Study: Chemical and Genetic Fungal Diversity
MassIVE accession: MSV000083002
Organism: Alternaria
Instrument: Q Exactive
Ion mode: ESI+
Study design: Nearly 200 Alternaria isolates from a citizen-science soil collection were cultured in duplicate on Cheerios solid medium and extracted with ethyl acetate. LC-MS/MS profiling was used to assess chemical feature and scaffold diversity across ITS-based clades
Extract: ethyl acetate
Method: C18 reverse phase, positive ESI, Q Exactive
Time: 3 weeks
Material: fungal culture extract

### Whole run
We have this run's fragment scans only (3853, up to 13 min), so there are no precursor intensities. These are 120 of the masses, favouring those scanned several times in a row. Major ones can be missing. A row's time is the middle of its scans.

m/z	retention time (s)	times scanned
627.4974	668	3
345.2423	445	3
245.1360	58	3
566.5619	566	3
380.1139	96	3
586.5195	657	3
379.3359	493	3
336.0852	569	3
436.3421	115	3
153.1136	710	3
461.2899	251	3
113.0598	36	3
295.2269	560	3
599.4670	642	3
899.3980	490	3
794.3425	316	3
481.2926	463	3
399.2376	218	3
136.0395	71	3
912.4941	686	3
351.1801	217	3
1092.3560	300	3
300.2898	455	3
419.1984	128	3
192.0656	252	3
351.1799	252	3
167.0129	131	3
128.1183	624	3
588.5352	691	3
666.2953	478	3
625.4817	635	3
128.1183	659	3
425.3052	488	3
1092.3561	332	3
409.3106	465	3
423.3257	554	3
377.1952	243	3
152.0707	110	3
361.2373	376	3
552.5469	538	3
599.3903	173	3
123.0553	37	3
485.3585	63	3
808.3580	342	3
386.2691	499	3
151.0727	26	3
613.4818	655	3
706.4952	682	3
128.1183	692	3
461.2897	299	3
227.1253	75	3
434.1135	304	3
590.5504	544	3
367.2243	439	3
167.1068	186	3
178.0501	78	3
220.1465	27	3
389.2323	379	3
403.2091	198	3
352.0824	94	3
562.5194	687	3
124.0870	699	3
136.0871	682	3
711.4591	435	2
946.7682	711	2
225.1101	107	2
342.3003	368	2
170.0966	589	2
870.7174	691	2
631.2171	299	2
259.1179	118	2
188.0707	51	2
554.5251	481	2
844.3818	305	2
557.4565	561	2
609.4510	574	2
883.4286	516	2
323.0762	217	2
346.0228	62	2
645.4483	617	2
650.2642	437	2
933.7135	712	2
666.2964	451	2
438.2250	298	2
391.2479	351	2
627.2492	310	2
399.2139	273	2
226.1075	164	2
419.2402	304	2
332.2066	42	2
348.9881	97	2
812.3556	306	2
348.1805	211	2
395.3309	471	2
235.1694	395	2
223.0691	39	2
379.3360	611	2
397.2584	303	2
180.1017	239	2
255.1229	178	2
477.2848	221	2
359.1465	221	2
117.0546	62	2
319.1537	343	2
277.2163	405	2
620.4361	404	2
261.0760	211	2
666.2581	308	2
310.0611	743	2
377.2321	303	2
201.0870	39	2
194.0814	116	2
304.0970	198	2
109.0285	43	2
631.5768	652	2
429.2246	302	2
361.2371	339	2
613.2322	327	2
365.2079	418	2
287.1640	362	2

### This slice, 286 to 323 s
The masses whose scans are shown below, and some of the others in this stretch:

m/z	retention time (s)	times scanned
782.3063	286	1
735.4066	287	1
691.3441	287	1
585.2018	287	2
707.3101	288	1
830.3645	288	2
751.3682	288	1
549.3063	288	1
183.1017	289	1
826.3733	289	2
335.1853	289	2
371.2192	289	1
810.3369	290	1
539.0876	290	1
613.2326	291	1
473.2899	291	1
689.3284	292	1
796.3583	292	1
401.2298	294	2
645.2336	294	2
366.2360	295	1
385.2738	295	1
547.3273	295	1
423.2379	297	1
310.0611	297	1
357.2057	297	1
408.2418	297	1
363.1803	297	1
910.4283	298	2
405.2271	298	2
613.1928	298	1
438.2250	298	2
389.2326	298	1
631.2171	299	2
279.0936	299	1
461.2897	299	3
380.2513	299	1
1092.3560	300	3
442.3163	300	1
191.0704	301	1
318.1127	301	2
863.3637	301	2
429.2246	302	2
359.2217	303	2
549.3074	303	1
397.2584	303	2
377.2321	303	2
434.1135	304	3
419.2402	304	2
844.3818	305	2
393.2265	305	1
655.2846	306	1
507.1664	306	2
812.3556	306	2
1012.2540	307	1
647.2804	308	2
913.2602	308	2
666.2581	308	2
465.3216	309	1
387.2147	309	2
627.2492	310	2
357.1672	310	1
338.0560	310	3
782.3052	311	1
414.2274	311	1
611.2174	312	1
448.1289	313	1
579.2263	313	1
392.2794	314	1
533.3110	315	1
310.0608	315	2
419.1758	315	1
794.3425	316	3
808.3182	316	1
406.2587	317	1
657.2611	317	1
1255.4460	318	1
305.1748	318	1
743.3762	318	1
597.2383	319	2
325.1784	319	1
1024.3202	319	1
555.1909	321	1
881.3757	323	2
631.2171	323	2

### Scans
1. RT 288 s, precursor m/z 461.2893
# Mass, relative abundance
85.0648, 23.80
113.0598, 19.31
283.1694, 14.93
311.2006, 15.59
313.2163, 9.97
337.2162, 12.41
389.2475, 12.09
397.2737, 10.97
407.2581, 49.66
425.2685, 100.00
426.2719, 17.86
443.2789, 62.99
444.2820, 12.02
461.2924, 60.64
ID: Ion C27H41O6+, likely [M+H]+ of C27H40O6; structure open. (p = 0.75).
Fragment ions:
  461.2924 = C27H41O6+ precursor
  443.2789 = C27H39O5+ (loss of H2O)
  425.2685 = C27H37O4+ (loss of 2 H2O)
  407.2581 = C27H35O3+ (loss of 3 H2O)
  397.2737 = C26H37O3+ (loss of CH2O2 + H2O)
  389.2475 = C27H33O2+
  313.2163 = C21H29O2+
  311.2006 = C21H27O2+
  283.1694 = C19H23O2+
  113.0598 = C6H9O2+
  85.0648 = C5H9O+

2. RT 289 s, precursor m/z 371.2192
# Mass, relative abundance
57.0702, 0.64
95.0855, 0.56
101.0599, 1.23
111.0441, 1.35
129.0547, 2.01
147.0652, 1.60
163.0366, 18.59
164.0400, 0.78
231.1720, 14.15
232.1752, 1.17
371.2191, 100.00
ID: Ion C21H32NaO4+, likely [M+Na]+ of C21H32O4; structure open. (p = 0.90).
Chance of each structure for C21H32O4 [M+Na]+:
  4% ACTG toxin B, CC(C)=CCC=C(C)C1CCC(C)(O)C1CC1=C(O)CCC(O)C1=O
  4% CC(C)=CCCC(C)C1(O)CCC2(C)OC3=C(CC21)C(=O)C(O)CC3
  4% Tricycloalternarene I, CC(C)=CCCC(C)(O)C1CCC2(C)OC3=C(CC12)C(=O)C(O)CC3
  88% other
Fragment ions:
  371.2191 = C21H32NaO4+ precursor
  231.1720 = C14H24NaO+
  163.0366 = C7H8NaO3+
  147.0652 = C6H11O4+
  129.0547 = C6H9O3+
  111.0441 = C6H7O2+
  101.0599 = C5H9O2+

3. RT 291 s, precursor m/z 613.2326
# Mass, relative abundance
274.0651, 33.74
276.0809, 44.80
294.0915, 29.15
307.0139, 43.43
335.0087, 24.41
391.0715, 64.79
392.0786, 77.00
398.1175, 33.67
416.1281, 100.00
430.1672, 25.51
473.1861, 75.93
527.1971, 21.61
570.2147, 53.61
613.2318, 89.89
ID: Ranked ion formulas (unconfirmed): C30H37N4O8S+ 0.21.

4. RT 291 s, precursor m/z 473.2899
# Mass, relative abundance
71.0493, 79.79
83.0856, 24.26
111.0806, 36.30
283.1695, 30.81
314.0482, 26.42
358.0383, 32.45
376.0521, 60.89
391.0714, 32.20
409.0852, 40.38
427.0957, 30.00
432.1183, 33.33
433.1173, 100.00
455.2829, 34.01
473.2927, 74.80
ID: Ion formula probably C28H41O6+. This scan alone may not settle the call. (p = 0.78).
Fragment ions:
  473.2927 = C28H41O6+ precursor
  283.1695 = C19H23O2+
  111.0806 = C7H11O+
  83.0856 = C6H11+
  71.0493 = C4H7O+

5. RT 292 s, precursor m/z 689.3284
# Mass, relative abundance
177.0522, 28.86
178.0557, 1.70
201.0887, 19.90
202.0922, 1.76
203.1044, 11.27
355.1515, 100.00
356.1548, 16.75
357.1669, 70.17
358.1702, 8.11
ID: Ranked ion formulas (unconfirmed): C38H50NaO10+ 0.22.

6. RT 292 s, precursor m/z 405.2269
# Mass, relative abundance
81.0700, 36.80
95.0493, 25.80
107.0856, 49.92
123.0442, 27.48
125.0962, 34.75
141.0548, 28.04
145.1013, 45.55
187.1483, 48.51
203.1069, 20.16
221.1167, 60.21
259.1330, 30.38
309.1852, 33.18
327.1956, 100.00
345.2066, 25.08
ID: Ion C23H33O6+, likely [M+H]+ of C23H32O6; structure open. (p = 0.87).
Fragment ions:
  345.2066 = C21H29O4+ (loss of C2H4O2)
  327.1956 = C21H27O3+ (loss of C2H6O3)
  309.1852 = C21H25O2+
  259.1330 = C16H19O3+
  221.1167 = C13H17O3+
  203.1069 = C13H15O2+
  187.1483 = C14H19+
  145.1013 = C11H13+
  141.0548 = C7H9O3+
  125.0962 = C8H13O+
  123.0442 = C7H7O2+
  107.0856 = C8H11+
  95.0493 = C6H7O+
  81.0700 = C6H9+

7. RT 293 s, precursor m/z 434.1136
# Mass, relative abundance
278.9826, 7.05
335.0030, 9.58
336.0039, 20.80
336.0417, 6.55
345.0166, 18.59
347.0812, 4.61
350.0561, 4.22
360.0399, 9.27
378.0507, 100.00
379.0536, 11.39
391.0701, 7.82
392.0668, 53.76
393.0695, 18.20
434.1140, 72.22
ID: Mass differences fit C3H6 to 392.0668, C4H8 to 378.0507.

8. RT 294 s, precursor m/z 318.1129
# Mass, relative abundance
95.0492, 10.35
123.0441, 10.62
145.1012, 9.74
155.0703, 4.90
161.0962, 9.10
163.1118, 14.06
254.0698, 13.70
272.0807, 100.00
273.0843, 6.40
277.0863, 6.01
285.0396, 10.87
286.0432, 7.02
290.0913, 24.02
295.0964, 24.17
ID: By mass alone: 163.1118 C11H15O+, 123.0441 C7H7O2+, 95.0492 C6H7O+.

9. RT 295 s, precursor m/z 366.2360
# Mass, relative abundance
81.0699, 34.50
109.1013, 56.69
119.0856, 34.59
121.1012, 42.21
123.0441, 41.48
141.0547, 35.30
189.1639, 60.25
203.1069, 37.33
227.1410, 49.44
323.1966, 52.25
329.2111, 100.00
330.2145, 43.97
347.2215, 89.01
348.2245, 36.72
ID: Ion C21H33O5+, likely [M+H]+ of C21H32O5; structure open. What was isolated is the M+1 isotope of that ion. (p = 0.84)

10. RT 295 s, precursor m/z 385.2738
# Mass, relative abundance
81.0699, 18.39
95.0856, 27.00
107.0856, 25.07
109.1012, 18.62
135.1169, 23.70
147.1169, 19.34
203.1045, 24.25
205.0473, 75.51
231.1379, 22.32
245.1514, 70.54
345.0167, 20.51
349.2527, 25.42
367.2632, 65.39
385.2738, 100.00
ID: Tentatively terpestacin, CC1=CCC2(C)C(=O)C(O)=C(C(C)CO)C2CC=C(C)C(O)CCC(C)=CCC1 (C25H38O4, [M+H-H2O]+). (p = 0.57).
Chance of each structure:
  57% terpestacin, CC1=CCC2(C)C(=O)C(O)=C(C(C)CO)C2CC=C(C)C(O)CCC(C)=CCC1 as [M+H-H2O]+
  3% C=C(C)C1CCC2(C)CCC3(C)CC4C(C(=O)C(O)C4C)C(C=O)=CCC3C12 as [M+H]+
  40% other
Fragment ions:
  385.2738 = C25H37O3+ precursor
  367.2632 = C25H35O2+ (loss of H2O)
  349.2527 = C25H33O+ (loss of 2 H2O)
  231.1379 = C15H19O2+
  147.1169 = C11H15+
  135.1169 = C10H15+
  109.1012 = C8H13+
  107.0856 = C8H11+
  95.0856 = C7H11+
  81.0699 = C6H9+

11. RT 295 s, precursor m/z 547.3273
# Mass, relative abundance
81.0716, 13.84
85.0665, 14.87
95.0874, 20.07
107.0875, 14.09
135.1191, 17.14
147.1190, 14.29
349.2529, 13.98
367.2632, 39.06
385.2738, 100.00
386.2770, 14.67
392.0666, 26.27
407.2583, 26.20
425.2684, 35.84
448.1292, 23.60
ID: Composition C31H47O8+; not identified further. This scan alone may not settle the call. Much of the strong signal is not assigned to this ion.

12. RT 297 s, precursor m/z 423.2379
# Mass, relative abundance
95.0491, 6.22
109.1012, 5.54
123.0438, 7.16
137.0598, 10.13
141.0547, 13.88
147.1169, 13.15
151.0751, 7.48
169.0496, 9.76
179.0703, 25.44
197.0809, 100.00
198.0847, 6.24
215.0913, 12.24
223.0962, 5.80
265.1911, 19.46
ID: Ion formula probably C23H35O7+. Another ion of the same compound would help confirm this. (p = 0.89).
Fragment ions:
  223.0962 = C12H15O4+
  215.0913 = C10H15O5+
  197.0809 = C10H13O4+
  179.0703 = C10H11O3+
  169.0496 = C8H9O4+
  151.0751 = C9H11O2+
  147.1169 = C11H15+
  141.0547 = C7H9O3+
  137.0598 = C8H9O2+
  123.0438 = C7H7O2+
  109.1012 = C8H13+
  95.0491 = C6H7O+

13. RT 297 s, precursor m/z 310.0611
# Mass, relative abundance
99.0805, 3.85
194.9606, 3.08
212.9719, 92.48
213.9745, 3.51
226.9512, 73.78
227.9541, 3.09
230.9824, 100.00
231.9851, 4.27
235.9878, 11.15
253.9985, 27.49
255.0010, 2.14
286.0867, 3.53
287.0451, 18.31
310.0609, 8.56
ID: Likely inorganic or metal-containing ion. (p = 0.80)

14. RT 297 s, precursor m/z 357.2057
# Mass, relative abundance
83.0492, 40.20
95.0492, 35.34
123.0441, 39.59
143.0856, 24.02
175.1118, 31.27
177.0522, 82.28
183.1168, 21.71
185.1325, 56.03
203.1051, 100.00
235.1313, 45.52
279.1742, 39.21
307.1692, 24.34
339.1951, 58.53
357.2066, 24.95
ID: Composition C22H29O4+; not identified further. (p = 1.00).
Fragment ions:
  357.2066 = C22H29O4+ precursor
  339.1951 = C22H27O3+ (loss of H2O)
  307.1692 = C21H23O2+
  279.1742 = C20H23O+ (loss of C2H6O3)
  185.1325 = C14H17+
  183.1168 = C14H15+
  175.1118 = C12H15O+
  143.0856 = C11H11+
  123.0441 = C7H7O2+
  95.0492 = C6H7O+
  83.0492 = C5H7O+

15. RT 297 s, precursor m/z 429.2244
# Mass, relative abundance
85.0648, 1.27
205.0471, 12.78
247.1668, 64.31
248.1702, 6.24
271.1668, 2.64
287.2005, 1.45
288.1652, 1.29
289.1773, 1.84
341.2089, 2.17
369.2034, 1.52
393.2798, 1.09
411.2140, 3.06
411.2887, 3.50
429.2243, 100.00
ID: Ion C23H34NaO6+, likely [M+Na]+ of C23H34O6; structure open. (p = 0.71).
Fragment ions:
  429.2243 = C23H34NaO6+ precursor
  411.2140 = C23H32NaO5+ (loss of H2O)
  271.1668 = C16H24NaO2+
  247.1668 = C14H24NaO2+
  205.0471 = C9H10NaO4+

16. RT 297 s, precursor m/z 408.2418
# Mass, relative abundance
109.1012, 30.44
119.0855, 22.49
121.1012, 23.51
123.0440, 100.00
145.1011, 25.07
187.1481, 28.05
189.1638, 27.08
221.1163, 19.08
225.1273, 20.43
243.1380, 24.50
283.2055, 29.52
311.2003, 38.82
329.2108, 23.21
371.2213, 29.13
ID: By mass alone: 145.1011 C11H13+, 123.0440 C7H7O2+, 119.0855 C9H11+, 109.1012 C8H13+.

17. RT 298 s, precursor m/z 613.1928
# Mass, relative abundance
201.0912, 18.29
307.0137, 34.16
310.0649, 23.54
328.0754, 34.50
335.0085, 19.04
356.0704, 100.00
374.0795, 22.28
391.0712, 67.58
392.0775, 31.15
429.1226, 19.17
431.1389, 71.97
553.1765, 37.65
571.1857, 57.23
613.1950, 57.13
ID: Ranked ion formulas (unconfirmed): C32H29N4O9+ 0.11.

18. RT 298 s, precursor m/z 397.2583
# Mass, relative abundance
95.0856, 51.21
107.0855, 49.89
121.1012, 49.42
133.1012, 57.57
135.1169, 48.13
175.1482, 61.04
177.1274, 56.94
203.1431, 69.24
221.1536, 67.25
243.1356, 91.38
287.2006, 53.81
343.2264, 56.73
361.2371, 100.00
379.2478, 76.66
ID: Ion formula probably C22H37O6+. (p = 0.84).
Fragment ions:
  379.2478 = C22H35O5+ (loss of H2O)
  361.2371 = C22H33O4+ (loss of 2 H2O)
  343.2264 = C22H31O3+ (loss of 3 H2O)
  287.2006 = C19H27O2+
  221.1536 = C14H21O2+
  203.1431 = C14H19O+
  177.1274 = C12H17O+
  175.1482 = C13H19+
  135.1169 = C10H15+
  133.1012 = C10H13+
  107.0855 = C8H11+
  95.0856 = C7H11+

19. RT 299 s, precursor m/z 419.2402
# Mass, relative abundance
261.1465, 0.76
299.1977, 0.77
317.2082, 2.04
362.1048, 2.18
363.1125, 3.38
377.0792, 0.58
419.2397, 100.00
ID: Composition C22H36NaO6+; not identified further. This scan alone may not settle the call.

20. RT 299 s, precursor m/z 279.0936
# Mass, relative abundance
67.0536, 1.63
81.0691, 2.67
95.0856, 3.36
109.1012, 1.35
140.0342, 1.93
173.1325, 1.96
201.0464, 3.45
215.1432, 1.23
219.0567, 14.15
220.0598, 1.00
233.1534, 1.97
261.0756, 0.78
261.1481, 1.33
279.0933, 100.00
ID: Ion formula probably C18H16OP+. This scan alone may not settle the call.

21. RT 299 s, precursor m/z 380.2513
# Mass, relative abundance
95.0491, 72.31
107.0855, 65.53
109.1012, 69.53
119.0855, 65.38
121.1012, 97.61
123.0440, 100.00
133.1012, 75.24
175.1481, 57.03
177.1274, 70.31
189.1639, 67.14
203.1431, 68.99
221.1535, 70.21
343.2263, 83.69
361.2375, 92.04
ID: Composition C22H35O5+; not identified further. What was isolated is the M+1 isotope of that ion. (p = 0.93)

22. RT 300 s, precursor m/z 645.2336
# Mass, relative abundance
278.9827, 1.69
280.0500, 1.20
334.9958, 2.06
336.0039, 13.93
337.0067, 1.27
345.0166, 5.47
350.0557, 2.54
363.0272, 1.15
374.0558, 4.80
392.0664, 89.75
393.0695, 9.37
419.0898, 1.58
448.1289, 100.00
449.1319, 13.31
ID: Ion formula probably C33H39O13+. What was isolated is the M+2 isotope of that ion.

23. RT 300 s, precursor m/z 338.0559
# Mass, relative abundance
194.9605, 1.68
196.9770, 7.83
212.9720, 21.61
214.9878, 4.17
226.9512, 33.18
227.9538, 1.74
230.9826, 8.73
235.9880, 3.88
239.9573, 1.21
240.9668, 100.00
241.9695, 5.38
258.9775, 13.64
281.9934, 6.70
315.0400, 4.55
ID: Likely inorganic or metal-containing ion. (p = 0.80)

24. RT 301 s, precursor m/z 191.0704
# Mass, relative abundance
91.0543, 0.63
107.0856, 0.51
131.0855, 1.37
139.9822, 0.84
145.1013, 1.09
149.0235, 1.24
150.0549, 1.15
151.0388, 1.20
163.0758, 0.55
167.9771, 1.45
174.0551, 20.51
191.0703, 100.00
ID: Likely calcium adduct ion: CaC5H15N2O3+. This scan alone may not settle the call. (p = 0.73)

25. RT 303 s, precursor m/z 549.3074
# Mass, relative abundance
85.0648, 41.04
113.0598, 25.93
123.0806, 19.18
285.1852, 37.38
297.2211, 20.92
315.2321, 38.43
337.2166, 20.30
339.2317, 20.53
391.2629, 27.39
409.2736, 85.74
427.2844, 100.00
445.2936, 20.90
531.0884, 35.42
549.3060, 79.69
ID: Ion C30H45O9+, likely [M+H]+ of C30H44O9; structure open. (p = 0.79).
Fragment ions:
  549.3060 = C30H45O9+ precursor
  445.2936 = C27H41O5+
  427.2844 = C27H39O4+
  409.2736 = C27H37O3+
  391.2629 = C27H35O2+
  339.2317 = C23H31O2+
  337.2166 = C23H29O2+
  315.2321 = C21H31O2+
  297.2211 = C21H29O+
  285.1852 = C19H25O2+
  123.0806 = C8H11O+
  113.0598 = C6H9O2+
  85.0648 = C5H9O+

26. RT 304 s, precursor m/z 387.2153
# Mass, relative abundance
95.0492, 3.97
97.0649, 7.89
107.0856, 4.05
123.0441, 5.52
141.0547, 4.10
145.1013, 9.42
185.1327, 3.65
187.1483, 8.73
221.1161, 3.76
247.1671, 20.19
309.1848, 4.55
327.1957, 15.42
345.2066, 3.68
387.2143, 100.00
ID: Ion C21H32NaO5+, likely [M+Na]+ of C21H32O5; structure open. (p = 0.77).
Fragment ions:
  387.2143 = C21H32NaO5+ precursor
  345.2066 = C21H29O4+
  327.1957 = C21H27O3+
  309.1848 = C21H25O2+
  247.1671 = C14H24NaO2+
  187.1483 = C14H19+
  185.1327 = C14H17+
  145.1013 = C11H13+
  141.0547 = C7H9O3+
  123.0441 = C7H7O2+
  107.0856 = C8H11+
  97.0649 = C6H9O+
  95.0492 = C6H7O+

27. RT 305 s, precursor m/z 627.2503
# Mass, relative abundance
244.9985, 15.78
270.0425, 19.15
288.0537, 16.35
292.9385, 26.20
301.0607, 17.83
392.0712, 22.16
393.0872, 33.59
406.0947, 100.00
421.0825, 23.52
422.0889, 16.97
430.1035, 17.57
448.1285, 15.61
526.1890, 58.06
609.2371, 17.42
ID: Unknown.

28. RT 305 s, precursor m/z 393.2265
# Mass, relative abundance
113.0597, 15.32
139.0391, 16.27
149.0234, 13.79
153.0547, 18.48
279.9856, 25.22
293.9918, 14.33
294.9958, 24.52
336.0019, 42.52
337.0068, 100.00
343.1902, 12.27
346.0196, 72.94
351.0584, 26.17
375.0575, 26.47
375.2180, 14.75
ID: Composition C22H33O6+; not identified further. This scan alone may not settle the call.

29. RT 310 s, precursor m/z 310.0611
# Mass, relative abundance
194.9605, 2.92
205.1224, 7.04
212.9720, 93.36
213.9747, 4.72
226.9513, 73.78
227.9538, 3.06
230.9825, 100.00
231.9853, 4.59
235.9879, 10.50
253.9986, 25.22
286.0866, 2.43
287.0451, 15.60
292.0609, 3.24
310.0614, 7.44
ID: Likely inorganic or metal-containing ion. (p = 0.80)

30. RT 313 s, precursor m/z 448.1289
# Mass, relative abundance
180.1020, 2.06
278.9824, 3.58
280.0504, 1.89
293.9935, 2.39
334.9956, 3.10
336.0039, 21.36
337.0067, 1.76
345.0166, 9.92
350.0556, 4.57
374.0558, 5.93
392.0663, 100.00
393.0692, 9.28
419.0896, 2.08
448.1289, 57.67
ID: Likely metal adduct ion. (p = 0.50)

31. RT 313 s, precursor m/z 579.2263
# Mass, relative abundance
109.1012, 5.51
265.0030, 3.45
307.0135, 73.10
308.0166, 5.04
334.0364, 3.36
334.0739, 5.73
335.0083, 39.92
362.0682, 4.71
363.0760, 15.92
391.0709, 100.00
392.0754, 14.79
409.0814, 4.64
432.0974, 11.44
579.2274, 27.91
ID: Level 4: C28H29F2N8O4+.
Fragment ions:
  579.2274 = C28H29F2N8O4+ precursor
  432.0974 = C21H13FN6O4+•
  409.0814 = C17H10FN8O4+
  362.0682 = C18H9FN5O3+
  109.1012 = C8H13+

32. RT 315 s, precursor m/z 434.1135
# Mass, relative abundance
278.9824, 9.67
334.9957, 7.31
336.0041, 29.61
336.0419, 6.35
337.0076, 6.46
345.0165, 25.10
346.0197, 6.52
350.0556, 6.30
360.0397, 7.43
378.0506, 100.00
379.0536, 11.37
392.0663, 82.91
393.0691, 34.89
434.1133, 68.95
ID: Mass differences fit C3H6 to 392.0663, C4H8 to 378.0506.

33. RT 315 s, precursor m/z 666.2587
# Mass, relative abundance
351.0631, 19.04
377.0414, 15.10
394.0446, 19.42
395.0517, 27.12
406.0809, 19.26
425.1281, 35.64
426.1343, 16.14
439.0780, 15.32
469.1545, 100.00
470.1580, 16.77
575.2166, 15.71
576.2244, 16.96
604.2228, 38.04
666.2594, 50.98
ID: No annotation.

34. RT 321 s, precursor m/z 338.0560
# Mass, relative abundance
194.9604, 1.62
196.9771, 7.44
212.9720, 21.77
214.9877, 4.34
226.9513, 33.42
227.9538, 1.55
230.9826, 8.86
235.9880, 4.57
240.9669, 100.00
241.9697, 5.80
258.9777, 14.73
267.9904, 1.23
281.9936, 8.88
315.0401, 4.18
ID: Likely inorganic or metal-containing ion. (p = 0.80)

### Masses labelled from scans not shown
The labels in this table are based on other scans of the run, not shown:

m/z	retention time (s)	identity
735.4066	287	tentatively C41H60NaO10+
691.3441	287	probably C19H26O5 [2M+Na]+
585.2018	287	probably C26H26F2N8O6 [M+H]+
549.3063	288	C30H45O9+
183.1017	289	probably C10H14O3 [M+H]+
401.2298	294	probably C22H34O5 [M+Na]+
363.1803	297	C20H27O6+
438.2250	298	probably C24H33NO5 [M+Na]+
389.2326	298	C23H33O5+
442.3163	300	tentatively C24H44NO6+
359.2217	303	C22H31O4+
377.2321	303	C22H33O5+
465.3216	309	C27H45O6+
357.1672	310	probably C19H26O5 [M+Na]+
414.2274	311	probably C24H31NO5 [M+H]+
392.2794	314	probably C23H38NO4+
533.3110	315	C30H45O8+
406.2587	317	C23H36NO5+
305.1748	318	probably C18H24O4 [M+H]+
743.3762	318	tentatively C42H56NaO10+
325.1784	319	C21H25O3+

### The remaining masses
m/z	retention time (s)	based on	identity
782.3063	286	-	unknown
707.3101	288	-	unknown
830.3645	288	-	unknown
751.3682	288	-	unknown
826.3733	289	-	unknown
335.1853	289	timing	probably [M+H]+ of the molecule that gives 691.3441 (C19H26O5)
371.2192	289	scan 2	probably C21H32O4 [M+Na]+
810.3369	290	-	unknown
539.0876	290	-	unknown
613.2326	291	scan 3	unknown
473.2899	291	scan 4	tentatively C28H41O6+
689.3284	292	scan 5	unknown
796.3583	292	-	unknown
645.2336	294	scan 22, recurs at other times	perhaps an isotope peak of C33H39O13+ (perhaps background, or a peak's tail)
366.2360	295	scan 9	perhaps an isotope peak of C21H33O5+
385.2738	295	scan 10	tentatively terpestacin, C25H38O4 [M+H-H2O]+
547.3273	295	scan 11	probably C31H47O8+ (the spectrum may be mixed)
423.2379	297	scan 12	tentatively C23H35O7+
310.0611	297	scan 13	probably an inorganic or metal-containing ion
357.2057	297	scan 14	C22H29O4+
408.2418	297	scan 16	unknown
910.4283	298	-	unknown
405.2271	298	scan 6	probably C23H32O6 [M+H]+
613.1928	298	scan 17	unknown
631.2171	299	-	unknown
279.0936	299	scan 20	tentatively C18H16OP+
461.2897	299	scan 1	probably C27H40O6 [M+H]+
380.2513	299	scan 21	perhaps an isotope peak of C22H35O5+
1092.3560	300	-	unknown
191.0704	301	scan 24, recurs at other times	probably a calcium adduct ion (perhaps background, or a peak's tail)
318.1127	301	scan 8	unknown
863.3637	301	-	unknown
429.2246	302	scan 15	probably C23H34O6 [M+Na]+
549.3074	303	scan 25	probably C30H44O9 [M+H]+
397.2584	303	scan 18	tentatively C22H37O6+
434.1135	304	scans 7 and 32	unknown
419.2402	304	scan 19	probably C22H36NaO6+
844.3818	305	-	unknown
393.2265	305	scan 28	probably C22H33O6+
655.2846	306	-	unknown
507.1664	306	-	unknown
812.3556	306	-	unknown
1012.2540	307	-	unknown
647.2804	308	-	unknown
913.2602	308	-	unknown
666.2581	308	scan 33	unknown
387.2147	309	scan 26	probably C21H32O5 [M+Na]+
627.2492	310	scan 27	unknown
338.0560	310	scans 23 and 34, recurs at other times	probably an inorganic or metal-containing ion (perhaps background, or a peak's tail)
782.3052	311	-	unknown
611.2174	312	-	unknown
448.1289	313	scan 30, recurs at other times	probably a metal adduct ion (perhaps background, or a peak's tail)
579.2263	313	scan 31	C28H29F2N8O4+
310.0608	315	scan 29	probably an inorganic or metal-containing ion
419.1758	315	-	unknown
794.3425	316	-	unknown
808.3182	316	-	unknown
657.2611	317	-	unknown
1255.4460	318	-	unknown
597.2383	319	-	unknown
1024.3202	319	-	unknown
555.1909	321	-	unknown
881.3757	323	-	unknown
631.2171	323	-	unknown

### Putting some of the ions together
- At 287 s, 2 masses probably come from one molecule, C19H26O5: 691.3441 [2M+Na]+ and 335.1853 [M+H]+.